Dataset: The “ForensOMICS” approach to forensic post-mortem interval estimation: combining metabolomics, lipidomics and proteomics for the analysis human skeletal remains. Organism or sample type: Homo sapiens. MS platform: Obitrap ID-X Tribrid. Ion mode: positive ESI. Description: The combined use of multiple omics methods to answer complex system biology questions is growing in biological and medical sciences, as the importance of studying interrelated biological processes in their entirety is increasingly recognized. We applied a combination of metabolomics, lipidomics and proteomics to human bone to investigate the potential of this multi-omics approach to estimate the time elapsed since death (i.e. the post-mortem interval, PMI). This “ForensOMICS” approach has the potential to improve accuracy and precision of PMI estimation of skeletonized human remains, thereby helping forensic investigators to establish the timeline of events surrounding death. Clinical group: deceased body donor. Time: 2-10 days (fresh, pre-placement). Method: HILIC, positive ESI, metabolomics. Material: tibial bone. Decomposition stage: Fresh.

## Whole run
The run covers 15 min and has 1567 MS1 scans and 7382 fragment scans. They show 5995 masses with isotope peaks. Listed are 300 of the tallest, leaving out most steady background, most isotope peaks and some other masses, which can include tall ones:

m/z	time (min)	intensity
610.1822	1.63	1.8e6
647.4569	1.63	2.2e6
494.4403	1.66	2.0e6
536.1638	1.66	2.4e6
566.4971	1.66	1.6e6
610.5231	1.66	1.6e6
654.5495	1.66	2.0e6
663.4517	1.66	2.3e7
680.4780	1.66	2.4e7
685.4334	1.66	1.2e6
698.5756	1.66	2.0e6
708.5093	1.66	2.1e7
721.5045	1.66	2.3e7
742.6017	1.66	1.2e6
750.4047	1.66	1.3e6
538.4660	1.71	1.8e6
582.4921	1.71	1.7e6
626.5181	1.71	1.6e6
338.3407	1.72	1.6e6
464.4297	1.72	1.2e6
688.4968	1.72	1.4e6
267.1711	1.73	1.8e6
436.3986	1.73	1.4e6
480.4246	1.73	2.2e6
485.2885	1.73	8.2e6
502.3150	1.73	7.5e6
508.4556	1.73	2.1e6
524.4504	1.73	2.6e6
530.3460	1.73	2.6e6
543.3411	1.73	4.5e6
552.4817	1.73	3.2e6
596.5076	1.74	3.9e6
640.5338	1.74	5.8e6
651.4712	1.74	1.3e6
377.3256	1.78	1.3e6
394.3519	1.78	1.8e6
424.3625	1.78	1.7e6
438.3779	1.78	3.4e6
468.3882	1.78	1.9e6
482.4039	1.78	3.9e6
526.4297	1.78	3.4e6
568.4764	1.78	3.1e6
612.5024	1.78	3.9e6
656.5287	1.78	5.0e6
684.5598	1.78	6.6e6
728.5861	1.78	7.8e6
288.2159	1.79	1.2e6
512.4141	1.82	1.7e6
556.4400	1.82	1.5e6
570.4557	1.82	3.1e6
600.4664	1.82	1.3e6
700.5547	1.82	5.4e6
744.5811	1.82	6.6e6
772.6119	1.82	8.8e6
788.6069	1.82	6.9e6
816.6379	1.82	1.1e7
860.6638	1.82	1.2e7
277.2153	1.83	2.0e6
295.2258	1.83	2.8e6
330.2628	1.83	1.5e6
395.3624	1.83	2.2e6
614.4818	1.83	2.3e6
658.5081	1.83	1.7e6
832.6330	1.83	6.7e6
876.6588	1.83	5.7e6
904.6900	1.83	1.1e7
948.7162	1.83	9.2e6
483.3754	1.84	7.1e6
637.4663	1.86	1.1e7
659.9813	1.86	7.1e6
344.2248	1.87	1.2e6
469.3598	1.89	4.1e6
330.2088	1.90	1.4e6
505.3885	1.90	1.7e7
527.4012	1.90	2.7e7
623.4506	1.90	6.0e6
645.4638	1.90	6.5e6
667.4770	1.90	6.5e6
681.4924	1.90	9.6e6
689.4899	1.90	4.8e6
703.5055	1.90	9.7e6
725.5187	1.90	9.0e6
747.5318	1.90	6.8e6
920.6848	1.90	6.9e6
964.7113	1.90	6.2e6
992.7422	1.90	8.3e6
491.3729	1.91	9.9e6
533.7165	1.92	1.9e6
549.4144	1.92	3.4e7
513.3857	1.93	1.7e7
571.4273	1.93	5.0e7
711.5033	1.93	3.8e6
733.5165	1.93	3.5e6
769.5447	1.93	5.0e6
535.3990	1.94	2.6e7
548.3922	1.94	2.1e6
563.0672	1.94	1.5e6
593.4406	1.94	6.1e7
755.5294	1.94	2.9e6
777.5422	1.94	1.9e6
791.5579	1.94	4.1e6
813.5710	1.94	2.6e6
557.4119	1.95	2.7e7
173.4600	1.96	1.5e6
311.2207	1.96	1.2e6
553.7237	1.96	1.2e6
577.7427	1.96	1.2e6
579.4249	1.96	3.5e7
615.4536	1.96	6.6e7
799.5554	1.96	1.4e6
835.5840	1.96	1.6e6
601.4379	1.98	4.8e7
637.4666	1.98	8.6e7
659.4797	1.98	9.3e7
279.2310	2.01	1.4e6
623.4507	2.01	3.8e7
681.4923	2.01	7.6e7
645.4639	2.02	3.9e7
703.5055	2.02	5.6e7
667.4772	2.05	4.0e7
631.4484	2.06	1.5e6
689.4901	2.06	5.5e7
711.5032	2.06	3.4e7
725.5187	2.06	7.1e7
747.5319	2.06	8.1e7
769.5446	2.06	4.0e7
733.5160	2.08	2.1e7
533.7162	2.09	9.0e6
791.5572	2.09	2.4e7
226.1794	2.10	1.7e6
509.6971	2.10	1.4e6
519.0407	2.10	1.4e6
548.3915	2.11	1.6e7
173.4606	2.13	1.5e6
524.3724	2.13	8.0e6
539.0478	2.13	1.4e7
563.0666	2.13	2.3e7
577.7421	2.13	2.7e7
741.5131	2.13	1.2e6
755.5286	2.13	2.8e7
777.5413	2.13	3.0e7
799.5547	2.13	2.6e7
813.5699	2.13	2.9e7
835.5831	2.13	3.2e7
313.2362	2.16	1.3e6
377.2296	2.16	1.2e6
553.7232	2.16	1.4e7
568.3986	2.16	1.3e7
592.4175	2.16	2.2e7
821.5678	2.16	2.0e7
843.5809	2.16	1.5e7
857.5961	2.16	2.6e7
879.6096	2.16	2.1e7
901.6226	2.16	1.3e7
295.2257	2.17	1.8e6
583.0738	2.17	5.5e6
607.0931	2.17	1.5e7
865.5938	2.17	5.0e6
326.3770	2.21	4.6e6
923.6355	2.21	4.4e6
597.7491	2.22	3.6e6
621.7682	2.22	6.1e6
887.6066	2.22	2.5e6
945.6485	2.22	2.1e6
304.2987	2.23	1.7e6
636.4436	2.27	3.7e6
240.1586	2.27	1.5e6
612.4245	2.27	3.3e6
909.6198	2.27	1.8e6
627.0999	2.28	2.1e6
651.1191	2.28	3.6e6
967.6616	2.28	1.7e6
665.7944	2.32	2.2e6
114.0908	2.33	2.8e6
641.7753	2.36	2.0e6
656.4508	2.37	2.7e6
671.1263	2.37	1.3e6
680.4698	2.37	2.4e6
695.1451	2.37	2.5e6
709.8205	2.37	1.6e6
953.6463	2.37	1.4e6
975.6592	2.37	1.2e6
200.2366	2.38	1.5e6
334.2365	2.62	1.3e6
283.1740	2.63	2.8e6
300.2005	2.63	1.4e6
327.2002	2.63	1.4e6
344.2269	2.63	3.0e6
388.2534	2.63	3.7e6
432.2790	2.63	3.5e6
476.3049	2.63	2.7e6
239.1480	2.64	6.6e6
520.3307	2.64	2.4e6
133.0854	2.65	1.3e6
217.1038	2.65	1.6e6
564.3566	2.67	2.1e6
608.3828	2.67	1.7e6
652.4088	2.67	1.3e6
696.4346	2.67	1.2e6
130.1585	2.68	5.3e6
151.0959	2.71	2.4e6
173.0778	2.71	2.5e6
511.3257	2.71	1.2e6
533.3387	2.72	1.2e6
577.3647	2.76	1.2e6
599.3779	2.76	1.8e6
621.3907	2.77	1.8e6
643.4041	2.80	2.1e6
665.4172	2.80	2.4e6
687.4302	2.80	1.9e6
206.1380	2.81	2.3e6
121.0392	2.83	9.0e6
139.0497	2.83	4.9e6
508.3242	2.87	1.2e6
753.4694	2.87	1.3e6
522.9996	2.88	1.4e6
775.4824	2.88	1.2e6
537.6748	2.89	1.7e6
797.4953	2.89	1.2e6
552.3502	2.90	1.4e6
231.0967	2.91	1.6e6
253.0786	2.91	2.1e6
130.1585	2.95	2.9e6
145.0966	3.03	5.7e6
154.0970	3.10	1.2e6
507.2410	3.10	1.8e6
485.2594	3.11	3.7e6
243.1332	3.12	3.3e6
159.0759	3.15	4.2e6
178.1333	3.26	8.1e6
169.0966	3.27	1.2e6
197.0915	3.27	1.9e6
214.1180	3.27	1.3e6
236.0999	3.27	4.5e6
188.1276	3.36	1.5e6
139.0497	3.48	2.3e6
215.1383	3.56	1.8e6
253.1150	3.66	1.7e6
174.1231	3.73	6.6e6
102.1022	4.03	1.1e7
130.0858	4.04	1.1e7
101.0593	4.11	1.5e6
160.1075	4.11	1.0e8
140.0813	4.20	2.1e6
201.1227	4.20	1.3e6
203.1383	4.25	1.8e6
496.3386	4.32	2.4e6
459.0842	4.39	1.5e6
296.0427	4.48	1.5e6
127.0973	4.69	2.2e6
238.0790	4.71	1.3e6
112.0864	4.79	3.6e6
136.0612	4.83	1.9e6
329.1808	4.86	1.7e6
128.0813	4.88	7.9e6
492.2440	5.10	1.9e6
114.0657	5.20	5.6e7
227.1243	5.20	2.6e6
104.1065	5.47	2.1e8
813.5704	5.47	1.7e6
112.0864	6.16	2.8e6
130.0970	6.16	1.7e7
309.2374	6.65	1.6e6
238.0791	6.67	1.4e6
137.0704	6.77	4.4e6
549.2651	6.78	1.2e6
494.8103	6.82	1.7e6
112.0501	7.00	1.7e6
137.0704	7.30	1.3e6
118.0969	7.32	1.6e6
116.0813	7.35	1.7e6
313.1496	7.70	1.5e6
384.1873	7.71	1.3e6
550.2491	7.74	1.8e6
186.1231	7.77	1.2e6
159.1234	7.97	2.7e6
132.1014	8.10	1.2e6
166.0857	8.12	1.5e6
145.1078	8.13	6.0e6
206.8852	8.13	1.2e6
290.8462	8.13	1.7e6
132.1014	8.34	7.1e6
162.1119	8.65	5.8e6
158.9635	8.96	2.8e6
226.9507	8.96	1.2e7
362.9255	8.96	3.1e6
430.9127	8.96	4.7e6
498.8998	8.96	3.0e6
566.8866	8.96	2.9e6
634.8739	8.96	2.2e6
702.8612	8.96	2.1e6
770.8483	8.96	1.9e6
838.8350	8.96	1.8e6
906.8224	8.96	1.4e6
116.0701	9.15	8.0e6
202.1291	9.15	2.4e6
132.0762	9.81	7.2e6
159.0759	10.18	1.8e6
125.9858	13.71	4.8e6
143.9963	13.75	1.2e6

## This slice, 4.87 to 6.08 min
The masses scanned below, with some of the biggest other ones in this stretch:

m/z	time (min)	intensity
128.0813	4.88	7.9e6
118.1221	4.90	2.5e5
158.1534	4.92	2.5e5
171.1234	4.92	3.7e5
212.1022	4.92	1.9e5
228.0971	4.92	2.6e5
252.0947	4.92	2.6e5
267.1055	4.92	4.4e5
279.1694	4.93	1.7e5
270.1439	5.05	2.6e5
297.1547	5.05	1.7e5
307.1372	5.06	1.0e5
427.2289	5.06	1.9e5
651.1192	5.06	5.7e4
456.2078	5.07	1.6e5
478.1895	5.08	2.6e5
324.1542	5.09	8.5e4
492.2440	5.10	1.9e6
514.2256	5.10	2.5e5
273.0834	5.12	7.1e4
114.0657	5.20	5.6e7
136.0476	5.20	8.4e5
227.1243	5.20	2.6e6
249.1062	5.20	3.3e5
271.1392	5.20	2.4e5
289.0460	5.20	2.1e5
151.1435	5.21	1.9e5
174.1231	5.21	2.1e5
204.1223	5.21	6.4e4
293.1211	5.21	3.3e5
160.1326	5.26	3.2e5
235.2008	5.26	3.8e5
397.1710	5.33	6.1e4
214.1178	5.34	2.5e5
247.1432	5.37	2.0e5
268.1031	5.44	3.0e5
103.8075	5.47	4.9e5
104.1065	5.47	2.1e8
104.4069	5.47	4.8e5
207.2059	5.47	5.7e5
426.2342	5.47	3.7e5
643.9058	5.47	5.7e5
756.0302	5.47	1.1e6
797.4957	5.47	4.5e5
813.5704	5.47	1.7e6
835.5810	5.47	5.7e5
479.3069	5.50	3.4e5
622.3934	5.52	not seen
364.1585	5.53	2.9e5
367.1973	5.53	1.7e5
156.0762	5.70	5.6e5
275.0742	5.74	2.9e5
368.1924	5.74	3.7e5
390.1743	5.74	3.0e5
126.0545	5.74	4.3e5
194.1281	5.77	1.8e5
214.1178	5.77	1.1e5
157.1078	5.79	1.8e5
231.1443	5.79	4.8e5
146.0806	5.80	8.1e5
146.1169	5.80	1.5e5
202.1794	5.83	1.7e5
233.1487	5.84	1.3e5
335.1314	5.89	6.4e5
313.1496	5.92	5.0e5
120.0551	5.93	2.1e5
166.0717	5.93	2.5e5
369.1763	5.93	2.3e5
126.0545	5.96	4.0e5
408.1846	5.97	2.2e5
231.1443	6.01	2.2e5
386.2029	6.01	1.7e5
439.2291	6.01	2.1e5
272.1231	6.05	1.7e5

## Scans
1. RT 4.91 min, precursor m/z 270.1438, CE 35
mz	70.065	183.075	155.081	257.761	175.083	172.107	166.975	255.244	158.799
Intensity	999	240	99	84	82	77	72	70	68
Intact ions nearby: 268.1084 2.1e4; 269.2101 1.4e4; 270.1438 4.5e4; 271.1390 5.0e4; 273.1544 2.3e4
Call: Ion C12H20N3O4+, likely [M+H]+ of C12H19N3O4; structure open.

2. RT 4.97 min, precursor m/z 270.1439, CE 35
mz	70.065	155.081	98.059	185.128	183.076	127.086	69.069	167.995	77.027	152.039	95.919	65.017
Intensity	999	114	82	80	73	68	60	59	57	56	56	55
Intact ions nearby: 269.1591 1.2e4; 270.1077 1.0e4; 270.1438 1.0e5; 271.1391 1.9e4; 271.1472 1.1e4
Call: Assigned product ions: 155.081 C7H11N2O2+, 98.059 C5H8NO+, 70.065 C4H8N+. Ion C12H20N3O4+, likely [M+H]+ of C12H19N3O4; structure open.

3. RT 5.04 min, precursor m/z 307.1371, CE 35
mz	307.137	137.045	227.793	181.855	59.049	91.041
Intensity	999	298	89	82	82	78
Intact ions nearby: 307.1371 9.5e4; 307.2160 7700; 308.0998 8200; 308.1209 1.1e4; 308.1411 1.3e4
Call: The ion is C12H20N4NaO4+. Another ion of the same compound would help confirm this.

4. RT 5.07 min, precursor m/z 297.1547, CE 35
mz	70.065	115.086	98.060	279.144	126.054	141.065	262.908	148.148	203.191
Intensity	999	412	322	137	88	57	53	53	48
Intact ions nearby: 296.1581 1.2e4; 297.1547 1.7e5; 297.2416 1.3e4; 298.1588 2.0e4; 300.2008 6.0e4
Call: Assigned ions: 115.086 C5H11N2O+, 98.060 C5H8NO+, 70.065 C4H8N+. Ion C13H21N4O4+, likely [M+H]+ of C13H20N4O4; structure open.
Ranked candidates for C13H20N4O4 [M+H]+:
NC(=O)C1CCCN1C(=O)CNC(=O)C1CCCN1C=O (in silico): 0.13
CC(NC(=O)C1CCC(=O)N1)C(=O)N1CCCC1C(N)=O: 0.04
other: 0.83

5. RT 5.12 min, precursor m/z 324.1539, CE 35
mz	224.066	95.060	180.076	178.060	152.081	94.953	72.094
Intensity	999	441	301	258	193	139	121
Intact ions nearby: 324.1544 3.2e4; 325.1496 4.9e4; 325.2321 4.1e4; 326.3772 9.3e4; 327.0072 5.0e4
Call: The ion is C15H22N3O5+.

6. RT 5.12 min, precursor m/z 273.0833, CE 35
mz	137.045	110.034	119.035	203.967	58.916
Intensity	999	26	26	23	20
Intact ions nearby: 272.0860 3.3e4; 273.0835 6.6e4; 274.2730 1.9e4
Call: Tentative composition C10H9N8O2+.

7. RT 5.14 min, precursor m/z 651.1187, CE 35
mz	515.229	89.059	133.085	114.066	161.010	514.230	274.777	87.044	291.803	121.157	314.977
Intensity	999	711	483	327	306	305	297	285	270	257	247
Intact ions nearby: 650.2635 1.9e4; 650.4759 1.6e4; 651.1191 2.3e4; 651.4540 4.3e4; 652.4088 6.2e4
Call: No formula scored well. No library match. The spectrum may be mixed.

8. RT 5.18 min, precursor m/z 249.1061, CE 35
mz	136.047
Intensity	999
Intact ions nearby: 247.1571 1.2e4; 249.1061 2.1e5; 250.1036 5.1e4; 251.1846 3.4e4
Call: The ion is C8H14N6NaO2+. Another ion of the same compound would help confirm this.

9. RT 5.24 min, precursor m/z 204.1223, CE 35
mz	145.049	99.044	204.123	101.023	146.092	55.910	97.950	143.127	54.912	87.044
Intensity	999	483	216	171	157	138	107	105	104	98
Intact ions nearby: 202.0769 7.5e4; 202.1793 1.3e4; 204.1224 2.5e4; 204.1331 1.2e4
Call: Neutral losses: C3H9N to 145.049. Fragments: 145.049 C6H9O4+, 101.023 C4H5O3+, 99.044 C5H7O2+. [M]+ of C9H18NO4, probably Succinylmonocholine, C[N+](C)(C)CCOC(=O)CCC(=O)O.
Ranked candidates for C9H18NO4 [M]+:
Succinylmonocholine, C[N+](C)(C)CCOC(=O)CCC(=O)O: 0.74
other: 0.26

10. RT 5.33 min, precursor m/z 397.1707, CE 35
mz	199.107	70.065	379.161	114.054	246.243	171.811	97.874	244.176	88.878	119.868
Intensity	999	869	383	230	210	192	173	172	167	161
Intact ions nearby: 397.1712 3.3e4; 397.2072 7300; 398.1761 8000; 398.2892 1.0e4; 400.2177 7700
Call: Peaks explained: 199.107 C9H15N2O3+, 70.065 C4H8N+. Tentative composition C17H25N4O7+.

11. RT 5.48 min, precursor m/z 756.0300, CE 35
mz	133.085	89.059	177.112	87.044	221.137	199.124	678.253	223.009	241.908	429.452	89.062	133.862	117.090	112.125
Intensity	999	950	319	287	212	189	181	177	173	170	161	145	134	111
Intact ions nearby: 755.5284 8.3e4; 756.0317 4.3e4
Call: No formula scored well. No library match. The spectrum may be mixed.

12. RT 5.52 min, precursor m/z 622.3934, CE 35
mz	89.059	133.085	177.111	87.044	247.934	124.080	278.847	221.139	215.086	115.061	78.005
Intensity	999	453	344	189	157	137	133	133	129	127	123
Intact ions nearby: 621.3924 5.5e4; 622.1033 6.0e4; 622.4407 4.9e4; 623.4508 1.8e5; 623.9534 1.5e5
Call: No formula scored well. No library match.

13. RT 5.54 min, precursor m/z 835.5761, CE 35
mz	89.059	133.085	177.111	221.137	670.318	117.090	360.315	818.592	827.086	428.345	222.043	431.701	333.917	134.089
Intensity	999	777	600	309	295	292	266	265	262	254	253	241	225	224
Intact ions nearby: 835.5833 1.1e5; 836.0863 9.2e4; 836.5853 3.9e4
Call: No formula scored well. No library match.

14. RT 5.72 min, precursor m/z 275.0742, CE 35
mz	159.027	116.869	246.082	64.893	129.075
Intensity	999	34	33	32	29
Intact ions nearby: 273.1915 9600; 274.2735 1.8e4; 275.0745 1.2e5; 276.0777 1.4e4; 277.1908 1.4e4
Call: The ion is C10H12N4NaO4+.
Ranked candidates for C10H12N4O4 [M+Na]+:
Deoxyinosine, O=c1[nH]cnc2c1ncn2C1CC(O)C(CO)O1: 0.48
O=c1[nH]cnc2c1ncn2C1OC(CO)CC1O: 0.04
Nebularine, OCC1OC(n2cnc3cncnc32)C(O)C1O: 0.04
other: 0.44

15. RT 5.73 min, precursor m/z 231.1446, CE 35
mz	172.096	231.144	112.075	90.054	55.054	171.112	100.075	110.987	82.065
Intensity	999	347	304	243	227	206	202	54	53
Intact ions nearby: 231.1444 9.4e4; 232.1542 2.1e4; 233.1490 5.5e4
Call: Peaks explained: 172.096 C8H14NO3+, 112.075 C6H10NO+, 90.054 C3H8NO2+, 55.054 C4H7+. Ion C9H19N4O3+, likely [M+H]+ of C9H18N4O3; structure open. Class: Carboxylic acids and derivatives.
Ranked candidates for C9H18N4O3 [M+H]+:
COC(=O)CNC(=O)CCCCN=C(N)N (in silico): 0.09
NC(N)=NCCCCC(=O)NCCC(=O)O (in silico): 0.08
other: 0.83

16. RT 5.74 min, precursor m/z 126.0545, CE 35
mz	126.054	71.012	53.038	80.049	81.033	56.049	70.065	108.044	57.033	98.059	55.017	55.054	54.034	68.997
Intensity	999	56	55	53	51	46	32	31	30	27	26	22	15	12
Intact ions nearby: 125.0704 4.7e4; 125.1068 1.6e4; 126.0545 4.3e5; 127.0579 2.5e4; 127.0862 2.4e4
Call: Fragments: 80.049 C5H6N+, 71.012 C3H3O2+, 53.038 C4H5+. The ion is C6H8NO2+.

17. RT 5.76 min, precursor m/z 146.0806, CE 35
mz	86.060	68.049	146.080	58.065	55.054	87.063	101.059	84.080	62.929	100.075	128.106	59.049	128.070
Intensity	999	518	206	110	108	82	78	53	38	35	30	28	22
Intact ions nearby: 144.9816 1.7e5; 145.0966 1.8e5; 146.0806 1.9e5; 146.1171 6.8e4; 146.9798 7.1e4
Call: Ion C6H12NO3+, likely [M+H]+ of C6H11NO3; structure open.
Ranked candidates for C6H11NO3 [M+H]+:
COC(=O)C1CC(O)CN1: 0.43
other: 0.57

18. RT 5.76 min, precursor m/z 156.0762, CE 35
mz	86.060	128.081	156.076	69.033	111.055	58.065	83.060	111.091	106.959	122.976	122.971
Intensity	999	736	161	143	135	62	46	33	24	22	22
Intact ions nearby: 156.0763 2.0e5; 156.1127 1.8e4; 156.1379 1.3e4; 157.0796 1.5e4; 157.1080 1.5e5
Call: The ion is C6H10N3O2+.

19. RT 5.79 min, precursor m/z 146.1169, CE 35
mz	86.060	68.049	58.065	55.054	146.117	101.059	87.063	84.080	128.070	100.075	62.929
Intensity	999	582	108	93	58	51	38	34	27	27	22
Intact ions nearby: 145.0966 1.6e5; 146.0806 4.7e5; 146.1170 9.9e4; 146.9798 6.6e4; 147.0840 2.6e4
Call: The ion is C7H16NO2+.

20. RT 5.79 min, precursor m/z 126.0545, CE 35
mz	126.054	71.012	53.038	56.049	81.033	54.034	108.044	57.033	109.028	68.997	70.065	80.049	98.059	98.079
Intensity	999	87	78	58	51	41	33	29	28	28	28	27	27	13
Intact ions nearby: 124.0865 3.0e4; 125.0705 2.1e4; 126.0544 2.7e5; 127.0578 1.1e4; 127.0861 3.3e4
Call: Fragment formulas: 108.044 C6H6NO+, 81.033 C5H5O+, 71.012 C3H3O2+, 56.049 C3H6N+, 54.034 C3H4N+, 53.038 C4H5+. The ion is C6H8NO2+.

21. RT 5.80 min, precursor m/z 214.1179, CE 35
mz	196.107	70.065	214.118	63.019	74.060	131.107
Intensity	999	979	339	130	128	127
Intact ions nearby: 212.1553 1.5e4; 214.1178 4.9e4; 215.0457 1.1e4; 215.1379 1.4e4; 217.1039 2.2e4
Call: Assigned product ions: 196.107 C9H14N3O2+, 74.060 C3H8NO+, 70.065 C4H8N+. The ion is C9H16N3O3+.

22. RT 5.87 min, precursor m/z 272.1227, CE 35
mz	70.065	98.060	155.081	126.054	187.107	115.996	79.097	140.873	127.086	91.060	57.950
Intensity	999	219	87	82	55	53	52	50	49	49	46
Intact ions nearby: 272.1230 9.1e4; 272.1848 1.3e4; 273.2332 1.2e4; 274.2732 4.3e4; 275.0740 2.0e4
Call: Assigned product ions: 98.060 C5H8NO+, 70.065 C4H8N+. Ion C11H18N3O5+, likely [M+H]+ of C11H17N3O5; structure open. Class: Carboxylic acids and derivatives.
Ranked candidates for C11H17N3O5 [M+H]+:
CC(NC(=O)C1CCCN1C(=O)CNC=O)C(=O)O (in silico): 0.15
CC(NC(=O)CNC(=O)C1CCCN1C=O)C(=O)O (in silico): 0.05
other: 0.80

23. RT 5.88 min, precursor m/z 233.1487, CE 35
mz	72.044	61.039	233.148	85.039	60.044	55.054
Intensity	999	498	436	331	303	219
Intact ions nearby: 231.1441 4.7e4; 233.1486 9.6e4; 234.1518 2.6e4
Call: The ion is C10H21N2O4+.

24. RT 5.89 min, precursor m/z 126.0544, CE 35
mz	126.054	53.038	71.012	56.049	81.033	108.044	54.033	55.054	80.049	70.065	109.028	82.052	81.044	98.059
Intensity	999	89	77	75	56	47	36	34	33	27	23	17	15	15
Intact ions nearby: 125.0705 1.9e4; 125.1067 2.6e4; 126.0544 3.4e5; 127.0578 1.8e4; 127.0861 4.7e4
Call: The ion is C6H8NO2+. May be an in-source fragment.

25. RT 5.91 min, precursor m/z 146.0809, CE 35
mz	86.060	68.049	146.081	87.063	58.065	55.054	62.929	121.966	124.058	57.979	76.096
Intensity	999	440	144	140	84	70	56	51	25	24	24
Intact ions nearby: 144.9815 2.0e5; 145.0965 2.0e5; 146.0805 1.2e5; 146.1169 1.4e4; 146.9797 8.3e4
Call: Assigned ions: 86.060 C4H8NO+, 68.049 C4H6N+, 58.065 C3H8N+. Ion C6H12NO3+, likely [M+H]+ of C6H11NO3; structure open.
Ranked candidates for C6H11NO3 [M+H]+:
COC(=O)C1CC(O)CN1: 0.43
other: 0.57

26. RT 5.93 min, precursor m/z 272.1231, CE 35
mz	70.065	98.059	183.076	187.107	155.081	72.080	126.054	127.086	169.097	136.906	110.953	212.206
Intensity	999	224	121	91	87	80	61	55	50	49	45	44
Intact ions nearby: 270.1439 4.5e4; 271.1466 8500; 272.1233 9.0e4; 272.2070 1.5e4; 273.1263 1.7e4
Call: Ion C11H18N3O5+, likely [M+H]+ of C11H17N3O5; structure open.
Ranked candidates for C11H17N3O5 [M+H]+:
CC(NC(=O)C1CCCN1C(=O)CNC=O)C(=O)O (in silico): 0.15
CC(NC(=O)CNC(=O)C1CCCN1C=O)C(=O)O (in silico): 0.05
other: 0.80

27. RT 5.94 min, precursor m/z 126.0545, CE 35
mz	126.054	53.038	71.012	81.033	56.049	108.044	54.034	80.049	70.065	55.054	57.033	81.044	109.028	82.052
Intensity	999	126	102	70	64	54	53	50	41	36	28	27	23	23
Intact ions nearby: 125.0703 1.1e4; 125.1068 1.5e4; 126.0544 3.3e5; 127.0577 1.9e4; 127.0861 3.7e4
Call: The ion is C6H8NO2+. May be an in-source fragment.

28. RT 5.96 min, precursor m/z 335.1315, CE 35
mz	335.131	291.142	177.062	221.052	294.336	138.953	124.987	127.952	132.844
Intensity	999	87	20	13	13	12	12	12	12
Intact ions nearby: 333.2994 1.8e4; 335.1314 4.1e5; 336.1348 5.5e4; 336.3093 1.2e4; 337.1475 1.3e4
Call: Ion C13H20N4NaO5+, likely [M+Na]+ of C13H20N4O5; structure open.

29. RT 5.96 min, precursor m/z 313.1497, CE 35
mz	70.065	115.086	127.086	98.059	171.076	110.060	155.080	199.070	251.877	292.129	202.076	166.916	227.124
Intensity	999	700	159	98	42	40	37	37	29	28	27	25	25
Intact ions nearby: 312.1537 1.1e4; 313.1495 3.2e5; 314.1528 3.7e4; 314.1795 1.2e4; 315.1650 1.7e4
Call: Appears at about the same time as scan 28, and together they fit one molecule, C13H20N4O5, as [M+Na]+ there and [M+H]+ here. So this ion is probably C13H21N4O5+.

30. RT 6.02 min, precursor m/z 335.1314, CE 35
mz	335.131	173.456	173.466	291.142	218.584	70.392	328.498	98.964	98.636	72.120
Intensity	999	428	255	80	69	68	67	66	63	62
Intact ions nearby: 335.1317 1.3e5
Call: Neutral losses: CO2 to 291.142. The ion is C13H20N4NaO5+. This scan alone may not settle the call.

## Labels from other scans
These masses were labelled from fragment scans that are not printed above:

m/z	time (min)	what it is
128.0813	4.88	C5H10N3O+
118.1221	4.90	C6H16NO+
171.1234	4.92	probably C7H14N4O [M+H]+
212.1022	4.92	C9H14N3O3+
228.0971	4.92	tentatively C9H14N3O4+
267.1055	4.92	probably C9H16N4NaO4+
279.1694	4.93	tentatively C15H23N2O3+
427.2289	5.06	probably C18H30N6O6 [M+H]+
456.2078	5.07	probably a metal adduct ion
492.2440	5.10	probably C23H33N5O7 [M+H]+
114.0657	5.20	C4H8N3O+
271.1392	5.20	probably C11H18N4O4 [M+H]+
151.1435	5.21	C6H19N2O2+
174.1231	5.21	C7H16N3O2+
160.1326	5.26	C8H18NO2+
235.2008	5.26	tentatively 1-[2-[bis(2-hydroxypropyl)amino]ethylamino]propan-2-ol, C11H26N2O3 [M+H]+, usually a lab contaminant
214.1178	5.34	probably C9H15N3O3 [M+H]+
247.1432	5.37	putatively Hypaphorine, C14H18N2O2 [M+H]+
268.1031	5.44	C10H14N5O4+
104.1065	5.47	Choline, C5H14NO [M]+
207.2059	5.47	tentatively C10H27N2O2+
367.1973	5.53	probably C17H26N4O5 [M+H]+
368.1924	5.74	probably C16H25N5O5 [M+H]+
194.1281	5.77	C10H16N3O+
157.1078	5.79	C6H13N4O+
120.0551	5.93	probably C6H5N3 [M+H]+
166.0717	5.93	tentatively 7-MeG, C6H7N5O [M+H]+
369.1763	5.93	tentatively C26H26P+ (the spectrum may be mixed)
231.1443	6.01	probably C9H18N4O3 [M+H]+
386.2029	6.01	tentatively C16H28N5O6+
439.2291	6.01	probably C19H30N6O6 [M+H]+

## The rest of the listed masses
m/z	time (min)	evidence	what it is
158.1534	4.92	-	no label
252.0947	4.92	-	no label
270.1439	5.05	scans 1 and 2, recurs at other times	probably C12H19N3O4 [M+H]+ (perhaps background, or a peak's tail)
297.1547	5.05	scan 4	probably C13H20N4O4 [M+H]+
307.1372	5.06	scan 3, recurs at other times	probably C12H20N4NaO4+ (perhaps background, or a peak's tail)
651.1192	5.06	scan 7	no label
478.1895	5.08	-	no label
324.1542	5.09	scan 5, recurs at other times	C15H22N3O5+ (perhaps background, or a peak's tail)
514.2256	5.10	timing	probably [M+Na]+ of the molecule that gives 492.2440 (C23H33N5O7)
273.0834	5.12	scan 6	tentatively C10H9N8O2+
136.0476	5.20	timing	probably [M+Na]+ of the molecule that gives 114.0657 (C4H7N3O)
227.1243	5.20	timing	probably [2M+H]+ of the molecule that gives 114.0657 (C4H7N3O)
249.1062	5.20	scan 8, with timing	probably [2M+Na]+ of the molecule that gives 114.0657 (C4H7N3O)
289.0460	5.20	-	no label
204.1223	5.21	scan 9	likely Succinylmonocholine, C9H18NO4 [M]+
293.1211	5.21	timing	probably [M+Na]+ of the molecule that gives 271.1392 (C11H18N4O4)
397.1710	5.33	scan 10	tentatively C17H25N4O7+
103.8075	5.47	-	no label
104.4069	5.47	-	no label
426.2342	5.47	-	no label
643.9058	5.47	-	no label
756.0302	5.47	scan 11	no label
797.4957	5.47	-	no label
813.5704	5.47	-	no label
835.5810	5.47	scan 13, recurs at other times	no label (perhaps background, or a peak's tail)
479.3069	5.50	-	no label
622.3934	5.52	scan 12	no label
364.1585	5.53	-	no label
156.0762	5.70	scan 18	C6H10N3O2+
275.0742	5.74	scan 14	C10H12N4NaO4+
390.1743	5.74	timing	probably [M+Na]+ of the molecule that gives 368.1924 (C16H25N5O5)
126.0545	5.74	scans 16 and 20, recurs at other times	C6H8NO2+ (perhaps background, or a peak's tail)
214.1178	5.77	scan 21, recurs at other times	C9H16N3O3+ (perhaps background, or a peak's tail)
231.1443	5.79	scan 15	probably C9H18N4O3 [M+H]+
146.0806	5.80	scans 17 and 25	probably C6H11NO3 [M+H]+
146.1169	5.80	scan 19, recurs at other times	C7H16NO2+ (perhaps background, or a peak's tail)
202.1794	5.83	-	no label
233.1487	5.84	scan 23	C10H21N2O4+
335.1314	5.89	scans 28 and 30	probably C13H20N4O5 [M+Na]+
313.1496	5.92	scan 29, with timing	probably [M+H]+ of the molecule that gives 335.1314 (C13H20N4O5)
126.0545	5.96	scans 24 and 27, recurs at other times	C6H8NO2+ (perhaps background, or a peak's tail)
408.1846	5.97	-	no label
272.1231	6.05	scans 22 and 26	probably C11H17N3O5 [M+H]+

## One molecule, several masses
- At 5.10 min, 2 masses probably come from one molecule, C23H33N5O7: 492.2440 [M+H]+ and 514.2256 [M+Na]+.
- At 5.20 min, 2 masses probably come from one molecule, C11H18N4O4: 271.1392 [M+H]+ and 293.1211 [M+Na]+.
- At 5.20 min, 4 masses probably come from one molecule, C4H7N3O: 114.0657 [M+H]+, 136.0476 [M+Na]+, 227.1243 [2M+H]+ and 249.1062 [2M+Na]+.
- At 5.74 min, 2 masses probably come from one molecule, C16H25N5O5: 368.1924 [M+H]+ and 390.1743 [M+Na]+.
- At 5.89 min, 2 masses probably come from one molecule, C13H20N4O5: 335.1314 [M+Na]+ and 313.1496 [M+H]+.